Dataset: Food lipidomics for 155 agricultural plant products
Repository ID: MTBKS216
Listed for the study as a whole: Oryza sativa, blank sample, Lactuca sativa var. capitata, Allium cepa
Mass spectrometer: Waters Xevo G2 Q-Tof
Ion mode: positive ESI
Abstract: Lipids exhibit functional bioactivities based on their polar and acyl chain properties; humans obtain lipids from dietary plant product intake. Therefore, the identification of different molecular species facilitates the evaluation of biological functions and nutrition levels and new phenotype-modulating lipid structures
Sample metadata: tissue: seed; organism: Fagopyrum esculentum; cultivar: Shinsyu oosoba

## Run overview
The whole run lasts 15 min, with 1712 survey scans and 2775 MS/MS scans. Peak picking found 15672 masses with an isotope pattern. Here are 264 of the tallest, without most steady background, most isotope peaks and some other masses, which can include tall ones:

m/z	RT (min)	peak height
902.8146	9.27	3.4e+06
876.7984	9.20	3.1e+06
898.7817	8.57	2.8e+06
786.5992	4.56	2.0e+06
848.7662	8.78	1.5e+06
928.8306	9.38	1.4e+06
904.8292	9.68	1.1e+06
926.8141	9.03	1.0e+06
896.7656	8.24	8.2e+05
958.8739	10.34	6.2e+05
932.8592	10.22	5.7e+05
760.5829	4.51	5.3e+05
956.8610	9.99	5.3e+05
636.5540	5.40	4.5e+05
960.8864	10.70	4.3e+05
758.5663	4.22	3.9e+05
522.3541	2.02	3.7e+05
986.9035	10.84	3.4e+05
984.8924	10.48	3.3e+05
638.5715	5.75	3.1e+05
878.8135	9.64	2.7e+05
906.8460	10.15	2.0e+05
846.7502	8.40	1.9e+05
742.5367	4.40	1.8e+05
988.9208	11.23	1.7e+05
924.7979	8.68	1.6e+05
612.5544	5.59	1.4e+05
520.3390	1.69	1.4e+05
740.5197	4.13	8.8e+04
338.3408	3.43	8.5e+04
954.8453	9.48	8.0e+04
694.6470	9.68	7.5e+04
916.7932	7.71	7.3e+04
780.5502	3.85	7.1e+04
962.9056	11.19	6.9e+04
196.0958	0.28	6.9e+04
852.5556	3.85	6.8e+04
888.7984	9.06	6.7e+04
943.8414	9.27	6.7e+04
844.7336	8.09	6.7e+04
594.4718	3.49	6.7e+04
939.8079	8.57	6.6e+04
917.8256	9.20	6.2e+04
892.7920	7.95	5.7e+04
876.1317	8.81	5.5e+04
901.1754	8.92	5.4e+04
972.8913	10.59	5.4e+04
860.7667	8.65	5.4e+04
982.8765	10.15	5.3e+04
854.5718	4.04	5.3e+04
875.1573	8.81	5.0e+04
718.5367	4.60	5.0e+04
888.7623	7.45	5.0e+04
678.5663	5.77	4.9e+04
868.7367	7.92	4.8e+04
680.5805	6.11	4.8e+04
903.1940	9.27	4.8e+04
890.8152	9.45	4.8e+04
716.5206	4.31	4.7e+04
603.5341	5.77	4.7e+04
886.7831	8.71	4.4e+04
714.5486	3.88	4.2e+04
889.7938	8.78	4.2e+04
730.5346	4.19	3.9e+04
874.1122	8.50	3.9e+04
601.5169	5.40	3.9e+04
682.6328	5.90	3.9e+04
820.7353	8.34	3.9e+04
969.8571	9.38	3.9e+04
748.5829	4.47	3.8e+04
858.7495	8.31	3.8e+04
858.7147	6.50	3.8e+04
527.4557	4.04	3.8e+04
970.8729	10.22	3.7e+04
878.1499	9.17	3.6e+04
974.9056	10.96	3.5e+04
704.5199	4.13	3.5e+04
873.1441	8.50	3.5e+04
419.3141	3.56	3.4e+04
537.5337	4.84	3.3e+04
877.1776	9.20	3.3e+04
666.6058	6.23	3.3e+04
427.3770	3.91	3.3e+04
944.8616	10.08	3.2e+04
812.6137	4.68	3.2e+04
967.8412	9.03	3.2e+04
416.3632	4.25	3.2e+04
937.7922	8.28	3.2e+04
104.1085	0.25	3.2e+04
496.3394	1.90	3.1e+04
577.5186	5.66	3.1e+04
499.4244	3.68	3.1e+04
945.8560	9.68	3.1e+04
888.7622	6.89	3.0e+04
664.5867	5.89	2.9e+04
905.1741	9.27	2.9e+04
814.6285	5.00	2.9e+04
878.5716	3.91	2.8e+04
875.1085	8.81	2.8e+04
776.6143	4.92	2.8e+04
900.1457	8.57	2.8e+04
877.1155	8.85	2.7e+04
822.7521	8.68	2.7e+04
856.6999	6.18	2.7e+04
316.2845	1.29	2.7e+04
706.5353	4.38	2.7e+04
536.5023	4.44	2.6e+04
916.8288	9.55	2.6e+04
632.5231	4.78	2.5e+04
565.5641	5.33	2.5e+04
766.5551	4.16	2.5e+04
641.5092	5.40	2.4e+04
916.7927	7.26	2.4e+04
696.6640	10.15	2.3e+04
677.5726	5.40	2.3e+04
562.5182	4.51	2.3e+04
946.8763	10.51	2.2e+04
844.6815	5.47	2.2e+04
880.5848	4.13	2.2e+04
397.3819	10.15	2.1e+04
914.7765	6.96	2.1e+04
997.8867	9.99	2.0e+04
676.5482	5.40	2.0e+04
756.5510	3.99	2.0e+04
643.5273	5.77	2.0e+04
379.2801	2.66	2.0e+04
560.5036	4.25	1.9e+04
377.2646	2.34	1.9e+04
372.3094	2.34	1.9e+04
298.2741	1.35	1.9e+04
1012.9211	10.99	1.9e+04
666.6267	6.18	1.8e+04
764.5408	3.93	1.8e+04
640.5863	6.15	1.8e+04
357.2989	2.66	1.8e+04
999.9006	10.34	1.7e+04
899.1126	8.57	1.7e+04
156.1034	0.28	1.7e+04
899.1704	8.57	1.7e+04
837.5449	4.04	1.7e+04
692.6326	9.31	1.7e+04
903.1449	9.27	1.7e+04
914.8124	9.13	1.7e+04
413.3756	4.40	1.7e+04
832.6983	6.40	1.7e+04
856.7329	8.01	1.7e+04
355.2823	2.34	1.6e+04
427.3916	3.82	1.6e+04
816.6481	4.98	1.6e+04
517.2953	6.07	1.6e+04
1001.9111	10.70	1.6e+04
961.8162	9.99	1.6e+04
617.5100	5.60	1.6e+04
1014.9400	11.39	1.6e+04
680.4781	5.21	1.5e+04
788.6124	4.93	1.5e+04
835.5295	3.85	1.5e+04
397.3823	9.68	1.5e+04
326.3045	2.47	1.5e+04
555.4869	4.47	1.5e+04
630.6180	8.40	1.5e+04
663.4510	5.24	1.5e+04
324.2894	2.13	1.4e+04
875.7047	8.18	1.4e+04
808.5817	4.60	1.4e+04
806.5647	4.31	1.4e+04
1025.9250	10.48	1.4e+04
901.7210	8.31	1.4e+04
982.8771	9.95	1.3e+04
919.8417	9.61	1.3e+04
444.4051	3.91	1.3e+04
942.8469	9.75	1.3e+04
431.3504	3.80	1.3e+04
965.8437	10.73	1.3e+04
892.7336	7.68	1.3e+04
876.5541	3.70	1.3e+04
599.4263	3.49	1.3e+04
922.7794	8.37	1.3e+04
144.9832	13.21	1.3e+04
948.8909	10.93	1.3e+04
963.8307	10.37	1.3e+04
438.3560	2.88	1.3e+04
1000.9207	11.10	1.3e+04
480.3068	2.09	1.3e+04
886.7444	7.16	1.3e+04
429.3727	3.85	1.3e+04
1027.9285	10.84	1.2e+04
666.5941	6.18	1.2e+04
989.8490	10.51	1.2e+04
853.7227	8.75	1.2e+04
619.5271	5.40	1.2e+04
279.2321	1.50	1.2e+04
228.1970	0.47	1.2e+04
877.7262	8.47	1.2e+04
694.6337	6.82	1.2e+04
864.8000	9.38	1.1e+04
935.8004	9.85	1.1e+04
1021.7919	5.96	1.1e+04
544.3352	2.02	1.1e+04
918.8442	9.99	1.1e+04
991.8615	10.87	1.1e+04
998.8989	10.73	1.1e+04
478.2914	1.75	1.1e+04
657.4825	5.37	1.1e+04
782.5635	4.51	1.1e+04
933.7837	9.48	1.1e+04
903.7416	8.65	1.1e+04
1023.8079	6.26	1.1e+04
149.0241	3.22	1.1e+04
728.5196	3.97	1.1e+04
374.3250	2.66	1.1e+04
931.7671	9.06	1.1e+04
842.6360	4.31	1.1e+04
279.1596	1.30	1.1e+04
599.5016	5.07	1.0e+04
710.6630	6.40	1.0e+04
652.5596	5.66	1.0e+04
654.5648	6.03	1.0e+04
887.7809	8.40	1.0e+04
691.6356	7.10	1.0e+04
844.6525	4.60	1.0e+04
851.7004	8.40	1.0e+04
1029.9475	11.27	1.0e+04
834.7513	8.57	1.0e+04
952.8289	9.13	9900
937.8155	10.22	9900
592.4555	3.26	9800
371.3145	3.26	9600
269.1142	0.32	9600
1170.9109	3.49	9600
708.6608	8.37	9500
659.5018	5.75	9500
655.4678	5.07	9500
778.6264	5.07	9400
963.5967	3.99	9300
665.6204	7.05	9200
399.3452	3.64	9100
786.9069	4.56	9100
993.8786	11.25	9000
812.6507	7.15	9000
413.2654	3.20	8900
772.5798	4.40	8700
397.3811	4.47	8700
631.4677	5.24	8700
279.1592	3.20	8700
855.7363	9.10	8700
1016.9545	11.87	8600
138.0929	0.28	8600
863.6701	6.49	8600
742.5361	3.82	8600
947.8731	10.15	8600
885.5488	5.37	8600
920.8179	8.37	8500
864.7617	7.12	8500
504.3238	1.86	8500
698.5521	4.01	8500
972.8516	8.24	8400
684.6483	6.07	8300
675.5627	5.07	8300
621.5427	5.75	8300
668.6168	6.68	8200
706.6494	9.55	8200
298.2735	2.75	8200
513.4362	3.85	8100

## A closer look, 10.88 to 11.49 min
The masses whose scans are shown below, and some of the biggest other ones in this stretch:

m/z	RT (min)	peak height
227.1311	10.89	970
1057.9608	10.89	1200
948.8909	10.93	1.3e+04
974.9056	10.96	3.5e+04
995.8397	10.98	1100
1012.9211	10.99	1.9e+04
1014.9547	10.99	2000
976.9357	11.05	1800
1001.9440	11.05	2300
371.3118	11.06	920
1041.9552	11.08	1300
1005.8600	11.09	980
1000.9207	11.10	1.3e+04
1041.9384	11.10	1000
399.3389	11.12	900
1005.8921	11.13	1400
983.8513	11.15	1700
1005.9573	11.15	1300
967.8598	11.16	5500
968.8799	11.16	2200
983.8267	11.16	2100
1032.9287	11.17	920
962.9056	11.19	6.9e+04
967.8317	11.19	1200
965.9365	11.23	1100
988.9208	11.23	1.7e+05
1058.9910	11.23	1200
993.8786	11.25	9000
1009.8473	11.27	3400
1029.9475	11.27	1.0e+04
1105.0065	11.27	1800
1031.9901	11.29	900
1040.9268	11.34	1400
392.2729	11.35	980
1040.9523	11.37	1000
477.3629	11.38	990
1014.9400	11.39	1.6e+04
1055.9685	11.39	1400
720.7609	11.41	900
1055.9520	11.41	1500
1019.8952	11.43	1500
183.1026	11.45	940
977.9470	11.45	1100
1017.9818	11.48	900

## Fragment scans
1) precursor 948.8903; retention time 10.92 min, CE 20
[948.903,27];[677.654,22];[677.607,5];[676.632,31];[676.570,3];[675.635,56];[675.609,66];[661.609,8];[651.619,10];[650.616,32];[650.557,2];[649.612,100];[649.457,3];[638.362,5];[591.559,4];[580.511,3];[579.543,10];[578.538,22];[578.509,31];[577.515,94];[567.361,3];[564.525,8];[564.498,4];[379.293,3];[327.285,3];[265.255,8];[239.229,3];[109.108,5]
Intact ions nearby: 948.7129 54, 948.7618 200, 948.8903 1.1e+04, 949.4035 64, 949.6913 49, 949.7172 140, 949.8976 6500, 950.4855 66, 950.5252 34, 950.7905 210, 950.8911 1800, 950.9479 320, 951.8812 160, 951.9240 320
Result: Ion formula C60H118NO6+; adduct and structure open. A better scan would help confirm this.

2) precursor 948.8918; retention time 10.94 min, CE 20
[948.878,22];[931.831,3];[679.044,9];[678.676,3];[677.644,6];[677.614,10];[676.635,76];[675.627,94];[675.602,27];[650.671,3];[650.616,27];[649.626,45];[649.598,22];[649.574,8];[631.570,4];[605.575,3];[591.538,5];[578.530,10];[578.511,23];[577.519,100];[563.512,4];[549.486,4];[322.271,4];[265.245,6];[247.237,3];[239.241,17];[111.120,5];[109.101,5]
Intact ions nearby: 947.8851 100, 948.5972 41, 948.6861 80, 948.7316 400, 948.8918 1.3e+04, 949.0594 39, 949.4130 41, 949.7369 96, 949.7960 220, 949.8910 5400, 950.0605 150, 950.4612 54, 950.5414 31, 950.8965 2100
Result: Ion formula C60H118NO6+; adduct and structure open. Class: Glycerolipids.
Peak formulas, by exact mass:
  677.644: C44H85O4+
  675.627: C44H83O4+
  649.574: C41H77O5+
  591.538: C38H71O4+
  578.511: C36H68NO4+
  577.519: C37H69O4+
  549.486: C35H65O4+
  109.101: C8H13+

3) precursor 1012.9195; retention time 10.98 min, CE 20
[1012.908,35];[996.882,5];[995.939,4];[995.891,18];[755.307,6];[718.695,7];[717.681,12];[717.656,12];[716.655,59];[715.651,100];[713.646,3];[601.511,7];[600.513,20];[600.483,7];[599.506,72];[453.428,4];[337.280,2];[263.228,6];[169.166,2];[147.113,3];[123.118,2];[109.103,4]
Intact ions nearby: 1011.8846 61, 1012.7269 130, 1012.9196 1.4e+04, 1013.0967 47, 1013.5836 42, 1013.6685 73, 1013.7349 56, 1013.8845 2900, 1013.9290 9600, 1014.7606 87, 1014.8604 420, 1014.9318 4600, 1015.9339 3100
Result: Ion formula C65H122NO6+; adduct and structure open. Class: Glycerolipids.
Peak formulas, by exact mass:
  716.655: C46H86NO4+
  715.651: C46H85NO4+•
  600.513: C39H68O4+•
  599.506: C39H67O4+

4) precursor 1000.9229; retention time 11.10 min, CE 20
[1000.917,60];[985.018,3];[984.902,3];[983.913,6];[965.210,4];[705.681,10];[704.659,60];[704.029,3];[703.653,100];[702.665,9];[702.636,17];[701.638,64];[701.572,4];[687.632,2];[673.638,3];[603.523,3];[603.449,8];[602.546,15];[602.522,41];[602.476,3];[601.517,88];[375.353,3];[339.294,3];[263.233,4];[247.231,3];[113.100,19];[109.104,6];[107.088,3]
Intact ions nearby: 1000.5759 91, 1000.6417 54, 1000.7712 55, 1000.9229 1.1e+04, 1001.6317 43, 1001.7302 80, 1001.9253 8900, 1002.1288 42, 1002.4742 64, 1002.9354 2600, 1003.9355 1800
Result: Precursor ion composition C64H122NO6+; no structure assigned.
Peak formulas, by exact mass:
  1000.917: C64H122NO6+ (precursor)
  704.659: C45H86NO4+
  702.636: C45H84NO4+
  601.517: C39H69O4+

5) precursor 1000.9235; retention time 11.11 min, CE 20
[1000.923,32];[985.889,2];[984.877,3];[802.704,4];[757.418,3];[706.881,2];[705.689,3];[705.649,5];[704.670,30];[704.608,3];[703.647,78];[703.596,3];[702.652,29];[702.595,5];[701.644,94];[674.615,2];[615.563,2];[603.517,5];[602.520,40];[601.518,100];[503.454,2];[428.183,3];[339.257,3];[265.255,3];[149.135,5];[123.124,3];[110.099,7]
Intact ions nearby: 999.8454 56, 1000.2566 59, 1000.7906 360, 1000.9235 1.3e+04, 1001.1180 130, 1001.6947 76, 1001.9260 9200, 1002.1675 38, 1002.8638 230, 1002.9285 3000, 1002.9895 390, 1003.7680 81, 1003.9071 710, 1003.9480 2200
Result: Ion formula C64H122NO6+; adduct and structure open. Class: Glycerolipids.
Peak formulas, by exact mass:
  1000.923: C64H122NO6+ (precursor)
  703.647: C45H85NO4+•
  702.652: C46H86O4+•
  701.644: C46H85O4+
  601.518: C39H69O4+

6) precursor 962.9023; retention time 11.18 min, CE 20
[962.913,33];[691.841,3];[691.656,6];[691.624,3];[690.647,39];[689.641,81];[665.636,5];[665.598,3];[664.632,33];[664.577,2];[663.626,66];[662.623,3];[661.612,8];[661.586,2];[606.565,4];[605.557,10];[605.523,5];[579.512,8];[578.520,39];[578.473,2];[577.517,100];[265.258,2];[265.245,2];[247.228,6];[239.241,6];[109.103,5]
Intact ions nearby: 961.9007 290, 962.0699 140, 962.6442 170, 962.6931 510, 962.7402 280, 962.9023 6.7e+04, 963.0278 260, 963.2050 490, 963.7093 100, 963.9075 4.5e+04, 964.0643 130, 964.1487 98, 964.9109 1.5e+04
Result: Level 3: TG 58:1 | C61H116O6 | [M+NH4]+. Sum composition; the individual chains are not resolved.
Peak formulas, by exact mass:
  962.913: C61H120NO6+ (precursor)
  691.656: C45H87O4+
  689.641: C45H85O4+
  663.626: C43H83O4+
  661.612: C43H81O4+
  577.517: C37H69O4+

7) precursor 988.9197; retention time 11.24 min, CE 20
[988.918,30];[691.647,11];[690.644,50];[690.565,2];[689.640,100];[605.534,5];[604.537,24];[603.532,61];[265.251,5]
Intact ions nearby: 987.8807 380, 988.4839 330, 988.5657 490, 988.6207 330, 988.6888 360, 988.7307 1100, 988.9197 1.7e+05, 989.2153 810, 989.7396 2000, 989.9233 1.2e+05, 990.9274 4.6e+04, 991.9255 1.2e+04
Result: Ion formula C63H122NO6+; adduct and structure open. Class: Glycerolipids.
Peak formulas, by exact mass:
  988.918: C63H122NO6+ (precursor)
  690.644: C44H84NO4+
  689.640: C45H85O4+
  603.532: C39H71O4+
  265.251: C18H33O+

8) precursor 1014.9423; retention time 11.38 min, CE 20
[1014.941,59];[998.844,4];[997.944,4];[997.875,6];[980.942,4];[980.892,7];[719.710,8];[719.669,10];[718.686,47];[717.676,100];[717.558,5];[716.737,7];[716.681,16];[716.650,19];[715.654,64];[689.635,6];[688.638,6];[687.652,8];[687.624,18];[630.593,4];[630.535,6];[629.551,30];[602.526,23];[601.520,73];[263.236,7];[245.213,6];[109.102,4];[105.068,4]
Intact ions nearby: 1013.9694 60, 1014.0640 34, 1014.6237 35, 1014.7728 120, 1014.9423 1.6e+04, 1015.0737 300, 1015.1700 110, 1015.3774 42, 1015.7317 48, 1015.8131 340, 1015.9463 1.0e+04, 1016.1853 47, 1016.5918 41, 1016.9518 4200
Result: Level 3: TG 62:3 | C65H120O6 | [M+NH4]+.
Peak formulas, by exact mass:
  1014.941: C65H124NO6+ (precursor)
  717.676: C47H89O4+
  687.652: C42H87O6+
  687.624: C45H83O4+
  629.551: C41H73O4+
  601.520: C39H69O4+
  263.236: C18H31O+
  109.102: C8H13+

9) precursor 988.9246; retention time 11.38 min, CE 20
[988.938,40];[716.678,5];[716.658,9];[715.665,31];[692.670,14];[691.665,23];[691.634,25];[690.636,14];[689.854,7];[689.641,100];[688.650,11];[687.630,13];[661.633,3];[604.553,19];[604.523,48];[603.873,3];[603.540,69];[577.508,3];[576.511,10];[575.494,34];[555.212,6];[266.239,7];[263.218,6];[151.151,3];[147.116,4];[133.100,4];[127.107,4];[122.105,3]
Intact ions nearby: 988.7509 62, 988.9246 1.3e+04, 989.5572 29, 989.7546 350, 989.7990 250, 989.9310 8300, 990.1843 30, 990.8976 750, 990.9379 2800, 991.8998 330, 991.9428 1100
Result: Ion formula C63H122NO6+; adduct and structure open. Class: Glycerolipids.
Peak formulas, by exact mass:
  988.938: C63H122NO6+ (precursor)
  716.678: C43H90NO6+
  716.658: C46H86NO4+
  690.636: C44H84NO4+
  689.641: C45H85O4+
  688.650: C41H86NO6+
  687.630: C45H83O4+
  604.553: C35H74NO6+
  576.511: C37H68O4+•
  575.494: C36H65NO4+•

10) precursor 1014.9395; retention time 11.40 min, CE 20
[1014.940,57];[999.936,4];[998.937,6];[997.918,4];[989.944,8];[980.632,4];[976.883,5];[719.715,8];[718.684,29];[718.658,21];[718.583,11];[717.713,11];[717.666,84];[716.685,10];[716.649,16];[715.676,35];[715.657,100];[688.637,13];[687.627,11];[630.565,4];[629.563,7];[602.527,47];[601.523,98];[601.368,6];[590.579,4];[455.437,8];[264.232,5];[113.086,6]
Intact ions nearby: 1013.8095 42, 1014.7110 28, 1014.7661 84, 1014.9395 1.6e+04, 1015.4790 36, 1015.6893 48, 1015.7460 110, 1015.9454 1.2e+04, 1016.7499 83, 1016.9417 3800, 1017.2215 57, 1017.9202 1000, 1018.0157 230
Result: Ion formula C65H124NO6+; adduct and structure open. Class: Glycerolipids.
Peak formulas, by exact mass:
  1014.940: C65H124NO6+ (precursor)
  997.918: C65H121O6+
  717.713: C48H93O3+
  717.666: C46H87NO4+•
  715.676: C44H91O6+
  715.657: C47H87O4+
  688.637: C45H84O4+•
  687.627: C45H83O4+
  630.565: C37H76NO6+
  601.523: C39H69O4+
  264.232: C17H30NO+

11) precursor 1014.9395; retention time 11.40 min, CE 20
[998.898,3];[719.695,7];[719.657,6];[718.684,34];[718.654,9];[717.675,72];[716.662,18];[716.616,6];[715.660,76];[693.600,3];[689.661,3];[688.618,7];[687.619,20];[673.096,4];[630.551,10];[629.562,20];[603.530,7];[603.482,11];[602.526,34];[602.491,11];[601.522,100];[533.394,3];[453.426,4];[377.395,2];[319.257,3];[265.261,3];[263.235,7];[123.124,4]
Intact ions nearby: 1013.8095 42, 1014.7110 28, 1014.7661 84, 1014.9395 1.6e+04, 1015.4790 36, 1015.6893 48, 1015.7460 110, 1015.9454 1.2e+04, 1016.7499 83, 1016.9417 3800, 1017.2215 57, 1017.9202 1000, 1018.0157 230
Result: Ion formula C65H124NO6+; adduct and structure open. Class: Glycerolipids.
Peak formulas, by exact mass:
  719.695: C47H91O4+
  719.657: C46H87O5+
  717.675: C47H89O4+
  716.616: C45H82NO5+
  715.660: C47H87O4+
  687.619: C44H81NO4+•
  602.491: C38H66O5+•
  601.522: C39H69O4+
  263.235: C18H31O+

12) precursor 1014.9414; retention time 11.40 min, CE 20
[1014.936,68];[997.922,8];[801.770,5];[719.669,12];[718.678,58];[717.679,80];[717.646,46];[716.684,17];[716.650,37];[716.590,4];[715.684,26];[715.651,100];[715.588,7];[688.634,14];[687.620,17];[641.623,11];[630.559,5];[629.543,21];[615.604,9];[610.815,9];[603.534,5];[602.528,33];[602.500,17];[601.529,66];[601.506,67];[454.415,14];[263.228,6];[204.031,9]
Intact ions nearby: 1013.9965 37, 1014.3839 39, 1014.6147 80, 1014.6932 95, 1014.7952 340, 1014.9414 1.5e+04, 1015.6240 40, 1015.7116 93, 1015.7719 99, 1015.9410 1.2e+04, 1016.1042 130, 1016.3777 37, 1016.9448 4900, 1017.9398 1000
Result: Ion formula C65H124NO6+; adduct and structure open. Class: Glycerolipids.
Peak formulas, by exact mass:
  1014.936: C65H124NO6+ (precursor)
  997.922: C65H121O6+
  801.770: C53H101O4+
  717.679: C47H89O4+
  715.651: C46H85NO4+•
  688.634: C45H84O4+•
  687.620: C44H81NO4+•
  641.623: C44H81O2+
  615.604: C42H79O2+
  602.528: C39H70O4+•
  601.506: C38H67NO4+•
  454.415: C32H54O+•

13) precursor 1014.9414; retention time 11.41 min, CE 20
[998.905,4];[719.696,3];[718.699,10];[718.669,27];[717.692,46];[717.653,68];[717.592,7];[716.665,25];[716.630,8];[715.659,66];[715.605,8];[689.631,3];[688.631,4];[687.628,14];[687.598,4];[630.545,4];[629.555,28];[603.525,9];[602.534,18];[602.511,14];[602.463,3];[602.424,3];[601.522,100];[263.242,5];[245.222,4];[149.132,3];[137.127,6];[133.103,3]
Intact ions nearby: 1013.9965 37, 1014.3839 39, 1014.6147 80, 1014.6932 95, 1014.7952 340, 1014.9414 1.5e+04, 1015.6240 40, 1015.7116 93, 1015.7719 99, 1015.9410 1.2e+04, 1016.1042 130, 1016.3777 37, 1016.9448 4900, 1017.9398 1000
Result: Ion formula C65H124NO6+; adduct and structure open. Class: Glycerolipids.
Peak formulas, by exact mass:
  718.669: C46H88NO4+
  715.659: C47H87O4+
  687.628: C45H83O4+
  602.534: C35H72NO6+
  602.511: C38H68NO4+
  601.522: C39H69O4+

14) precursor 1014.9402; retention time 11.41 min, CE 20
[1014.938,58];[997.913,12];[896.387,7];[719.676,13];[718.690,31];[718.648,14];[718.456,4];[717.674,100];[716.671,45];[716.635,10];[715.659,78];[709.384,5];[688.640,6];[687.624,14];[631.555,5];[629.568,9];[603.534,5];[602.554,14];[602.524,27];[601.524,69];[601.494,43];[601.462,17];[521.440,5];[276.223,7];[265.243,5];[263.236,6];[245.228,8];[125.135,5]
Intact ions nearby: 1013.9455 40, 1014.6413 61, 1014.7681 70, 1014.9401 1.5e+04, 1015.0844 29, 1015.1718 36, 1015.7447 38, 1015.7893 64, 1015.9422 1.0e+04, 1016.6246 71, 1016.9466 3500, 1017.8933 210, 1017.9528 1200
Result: Ion formula C65H124NO6+; adduct and structure open. Class: Glycerolipids.
Peak formulas, by exact mass:
  1014.938: C65H124NO6+ (precursor)
  997.913: C65H121O6+
  718.648: C46H86O5+•
  717.674: C47H89O4+
  716.671: C47H88O4+•
  715.659: C47H87O4+
  629.568: C38H77O6+
  603.534: C39H71O4+
  602.554: C39H72NO3+
  602.524: C39H70O4+•
  263.236: C18H31O+

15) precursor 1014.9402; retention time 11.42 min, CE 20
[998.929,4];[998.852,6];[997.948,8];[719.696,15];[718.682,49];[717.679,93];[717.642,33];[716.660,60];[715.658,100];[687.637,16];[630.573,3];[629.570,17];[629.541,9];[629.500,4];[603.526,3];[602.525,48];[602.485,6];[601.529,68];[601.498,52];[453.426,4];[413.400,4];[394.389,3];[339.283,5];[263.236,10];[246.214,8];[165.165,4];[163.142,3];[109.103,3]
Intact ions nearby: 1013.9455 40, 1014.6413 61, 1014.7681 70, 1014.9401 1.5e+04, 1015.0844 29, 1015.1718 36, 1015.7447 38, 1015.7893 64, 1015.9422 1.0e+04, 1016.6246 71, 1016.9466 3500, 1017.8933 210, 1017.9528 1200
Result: Ion formula C65H124NO6+; adduct and structure open. Class: Glycerolipids.
Peak formulas, by exact mass:
  719.696: C47H91O4+
  717.679: C47H89O4+
  717.642: C46H85O5+
  715.658: C47H87O4+
  629.570: C38H77O6+
  602.525: C39H70O4+•
  413.400: C26H53O3+
  263.236: C18H31O+

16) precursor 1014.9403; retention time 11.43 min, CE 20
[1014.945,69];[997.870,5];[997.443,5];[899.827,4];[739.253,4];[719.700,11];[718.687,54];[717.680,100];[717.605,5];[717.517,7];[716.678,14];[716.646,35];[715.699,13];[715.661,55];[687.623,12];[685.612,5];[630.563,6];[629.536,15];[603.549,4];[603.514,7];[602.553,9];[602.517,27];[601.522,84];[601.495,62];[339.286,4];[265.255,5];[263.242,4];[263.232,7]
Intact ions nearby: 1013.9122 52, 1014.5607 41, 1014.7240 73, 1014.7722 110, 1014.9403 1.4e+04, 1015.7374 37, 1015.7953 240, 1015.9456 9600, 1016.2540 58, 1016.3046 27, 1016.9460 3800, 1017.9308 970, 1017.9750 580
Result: Ion formula C65H124NO6+; adduct and structure open. Class: Glycerolipids.
Peak formulas, by exact mass:
  1014.945: C65H124NO6+ (precursor)
  717.680: C47H89O4+
  717.605: C45H81O6+
  716.678: C43H90NO6+
  715.699: C48H91O3+
  715.661: C47H87O4+
  685.612: C45H81O4+
  630.563: C37H76NO6+
  629.536: C40H71NO4+•
  602.553: C39H72NO3+
  602.517: C38H68NO4+
  601.522: C39H69O4+

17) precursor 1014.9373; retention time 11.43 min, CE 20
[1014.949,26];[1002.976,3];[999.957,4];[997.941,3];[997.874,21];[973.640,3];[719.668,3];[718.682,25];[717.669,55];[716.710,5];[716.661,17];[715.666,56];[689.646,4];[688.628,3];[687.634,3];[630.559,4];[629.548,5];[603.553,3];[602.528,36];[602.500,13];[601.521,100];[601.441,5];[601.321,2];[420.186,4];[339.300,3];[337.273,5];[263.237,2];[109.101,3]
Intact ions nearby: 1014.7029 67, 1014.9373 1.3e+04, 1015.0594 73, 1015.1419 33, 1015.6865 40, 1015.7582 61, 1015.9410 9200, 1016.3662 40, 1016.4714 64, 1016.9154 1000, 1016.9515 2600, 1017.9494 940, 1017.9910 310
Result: Ion formula C65H124NO6+; adduct and structure open. Class: Glycerolipids.
Peak formulas, by exact mass:
  1014.949: C65H124NO6+ (precursor)
  689.646: C45H85O4+
  629.548: C41H73O4+
  602.528: C39H70O4+•
  601.521: C39H69O4+
  337.273: C21H37O3+

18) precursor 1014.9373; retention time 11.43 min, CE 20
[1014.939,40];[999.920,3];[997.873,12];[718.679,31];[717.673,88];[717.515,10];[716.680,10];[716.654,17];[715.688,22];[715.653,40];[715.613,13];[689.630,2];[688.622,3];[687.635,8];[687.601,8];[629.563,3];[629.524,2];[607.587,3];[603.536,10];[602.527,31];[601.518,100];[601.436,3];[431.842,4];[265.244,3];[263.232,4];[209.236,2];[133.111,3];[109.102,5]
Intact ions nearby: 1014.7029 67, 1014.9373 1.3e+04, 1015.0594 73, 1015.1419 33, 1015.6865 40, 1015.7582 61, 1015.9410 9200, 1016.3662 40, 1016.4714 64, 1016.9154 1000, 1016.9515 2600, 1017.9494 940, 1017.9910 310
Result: Ion formula C65H124NO6+; adduct and structure open. Class: Glycerolipids.
Peak formulas, by exact mass:
  1014.939: C65H124NO6+ (precursor)
  717.673: C47H89O4+
  716.680: C43H90NO6+
  715.688: C47H89NO3+•
  715.613: C45H81NO5+•
  603.536: C39H71O4+
  602.527: C39H70O4+•
  601.518: C39H69O4+
  109.102: C8H13+

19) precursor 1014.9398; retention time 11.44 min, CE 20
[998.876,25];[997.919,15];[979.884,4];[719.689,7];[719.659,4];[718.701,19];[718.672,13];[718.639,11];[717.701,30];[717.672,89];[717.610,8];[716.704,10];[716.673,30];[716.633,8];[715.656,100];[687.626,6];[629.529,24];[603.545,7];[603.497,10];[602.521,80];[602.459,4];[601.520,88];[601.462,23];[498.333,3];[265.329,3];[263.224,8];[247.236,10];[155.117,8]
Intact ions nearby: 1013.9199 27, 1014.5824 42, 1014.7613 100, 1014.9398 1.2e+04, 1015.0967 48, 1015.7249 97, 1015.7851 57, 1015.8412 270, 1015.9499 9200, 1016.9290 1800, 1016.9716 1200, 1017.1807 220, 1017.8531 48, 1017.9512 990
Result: Ion formula C65H124NO6+; adduct and structure open. Class: Glycerolipids.
Peak formulas, by exact mass:
  997.919: C65H121O6+
  719.689: C47H91O4+
  719.659: C46H87O5+
  718.639: C45H84NO5+
  717.672: C47H89O4+
  716.673: C43H90NO6+
  715.656: C47H87O4+
  687.626: C45H83O4+
  603.497: C38H67O5+
  601.520: C39H69O4+

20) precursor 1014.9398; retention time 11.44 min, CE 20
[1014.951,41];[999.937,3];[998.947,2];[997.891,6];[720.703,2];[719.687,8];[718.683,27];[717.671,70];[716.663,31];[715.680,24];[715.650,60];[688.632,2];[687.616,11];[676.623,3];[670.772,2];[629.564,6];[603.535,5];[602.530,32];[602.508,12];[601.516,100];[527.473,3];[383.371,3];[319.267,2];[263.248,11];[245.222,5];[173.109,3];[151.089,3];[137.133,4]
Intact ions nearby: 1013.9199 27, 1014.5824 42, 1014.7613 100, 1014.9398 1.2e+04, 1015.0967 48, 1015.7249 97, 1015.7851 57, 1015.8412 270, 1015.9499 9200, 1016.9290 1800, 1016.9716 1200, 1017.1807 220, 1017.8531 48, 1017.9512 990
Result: Ion formula C65H124NO6+; adduct and structure open. Class: Glycerolipids.
Peak formulas, by exact mass:
  1014.951: C65H124NO6+ (precursor)
  715.680: C44H91O6+
  715.650: C46H85NO4+•
  687.616: C44H81NO4+•
  602.530: C39H70O4+•
  601.516: C39H69O4+

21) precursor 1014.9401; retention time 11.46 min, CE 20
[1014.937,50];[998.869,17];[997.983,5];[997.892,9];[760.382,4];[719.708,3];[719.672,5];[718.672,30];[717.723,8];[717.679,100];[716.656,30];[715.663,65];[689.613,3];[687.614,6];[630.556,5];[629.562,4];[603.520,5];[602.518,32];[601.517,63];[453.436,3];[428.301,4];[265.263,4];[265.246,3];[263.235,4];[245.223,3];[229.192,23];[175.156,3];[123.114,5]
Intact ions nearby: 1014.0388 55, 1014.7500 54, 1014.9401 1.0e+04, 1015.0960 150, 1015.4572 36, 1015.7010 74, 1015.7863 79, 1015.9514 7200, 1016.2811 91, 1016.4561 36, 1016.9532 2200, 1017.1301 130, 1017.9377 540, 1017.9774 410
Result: Ion formula C65H124NO6+; adduct and structure open. Class: Glycerolipids.
Peak formulas, by exact mass:
  1014.937: C65H124NO6+ (precursor)
  718.672: C46H88NO4+
  717.679: C47H89O4+
  716.656: C46H86NO4+
  715.663: C47H87O4+
  602.518: C38H68NO4+
  601.517: C39H69O4+

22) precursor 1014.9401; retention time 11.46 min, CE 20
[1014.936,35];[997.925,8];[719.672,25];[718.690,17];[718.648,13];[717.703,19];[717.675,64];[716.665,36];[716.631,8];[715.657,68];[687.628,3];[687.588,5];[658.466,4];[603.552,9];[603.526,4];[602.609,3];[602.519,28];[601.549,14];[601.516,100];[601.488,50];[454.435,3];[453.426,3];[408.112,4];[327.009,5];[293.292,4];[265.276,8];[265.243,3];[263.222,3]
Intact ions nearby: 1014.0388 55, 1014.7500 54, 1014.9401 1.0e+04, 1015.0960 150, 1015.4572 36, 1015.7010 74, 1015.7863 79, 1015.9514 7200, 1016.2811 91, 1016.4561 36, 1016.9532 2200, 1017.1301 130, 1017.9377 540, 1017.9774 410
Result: Level 3: TG 62:3 | C65H120O6 | [M+NH4]+.
Peak formulas, by exact mass:
  1014.936: C65H124NO6+ (precursor)
  718.648: C46H86O5+•
  717.675: C47H89O4+
  716.665: C47H88O4+•
  715.657: C47H87O4+
  601.516: C39H69O4+

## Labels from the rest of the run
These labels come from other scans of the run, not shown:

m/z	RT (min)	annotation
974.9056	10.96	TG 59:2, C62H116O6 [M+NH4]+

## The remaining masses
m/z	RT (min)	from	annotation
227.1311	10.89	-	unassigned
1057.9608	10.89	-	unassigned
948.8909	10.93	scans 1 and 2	probably C60H118NO6+
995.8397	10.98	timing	probably [M+K]+ of the molecule that gives 974.9056 (TG 59:2)
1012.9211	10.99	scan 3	C65H122NO6+
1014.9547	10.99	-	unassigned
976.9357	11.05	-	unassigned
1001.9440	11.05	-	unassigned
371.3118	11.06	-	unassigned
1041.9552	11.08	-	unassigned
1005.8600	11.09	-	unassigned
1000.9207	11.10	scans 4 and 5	C64H122NO6+
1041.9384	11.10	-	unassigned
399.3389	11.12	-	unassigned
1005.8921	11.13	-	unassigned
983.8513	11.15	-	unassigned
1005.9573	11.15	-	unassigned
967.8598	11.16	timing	probably [M+Na]+ of the molecule that gives 962.9056 (TG 58:1)
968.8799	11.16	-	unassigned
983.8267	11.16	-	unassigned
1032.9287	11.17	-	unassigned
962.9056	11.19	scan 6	TG 58:1, C61H116O6 [M+NH4]+
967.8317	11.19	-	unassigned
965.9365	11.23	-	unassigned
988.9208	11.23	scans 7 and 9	C63H122NO6+, which with 993.8786 and 1009.8473 fits [M+NH4]+ of C63H118O6
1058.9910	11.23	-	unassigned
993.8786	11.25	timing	probably [M+Na]+ of the molecule that gives 988.9208 (C63H118O6)
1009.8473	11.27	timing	probably [M+K]+ of the molecule that gives 988.9208 (C63H118O6)
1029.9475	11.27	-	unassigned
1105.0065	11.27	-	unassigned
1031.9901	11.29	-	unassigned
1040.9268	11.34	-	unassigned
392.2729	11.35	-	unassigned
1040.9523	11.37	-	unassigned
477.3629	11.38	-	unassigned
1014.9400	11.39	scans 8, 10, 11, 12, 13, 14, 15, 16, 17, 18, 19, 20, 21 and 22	TG 62:3, C65H120O6 [M+NH4]+
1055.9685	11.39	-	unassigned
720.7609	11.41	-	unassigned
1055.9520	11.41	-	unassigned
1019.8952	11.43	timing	probably [M+Na]+ of the molecule that gives 1014.9400 (TG 62:3)
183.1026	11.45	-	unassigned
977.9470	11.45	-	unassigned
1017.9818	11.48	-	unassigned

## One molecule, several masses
- At 10.96 min, 2 masses probably come from one molecule, TG 59:2 (C62H116O6): 974.9056 [M+NH4]+ and 995.8397 [M+K]+.
- At 11.19 min, 2 masses probably come from one molecule, TG 58:1 (C61H116O6): 962.9056 [M+NH4]+ and 967.8598 [M+Na]+.
- At 11.23 min, 3 masses probably come from one molecule, C63H118O6: 988.9208 [M+NH4]+, 993.8786 [M+Na]+ and 1009.8473 [M+K]+.
- At 11.39 min, 2 masses probably come from one molecule, TG 62:3 (C65H120O6): 1014.9400 [M+NH4]+ and 1019.8952 [M+Na]+.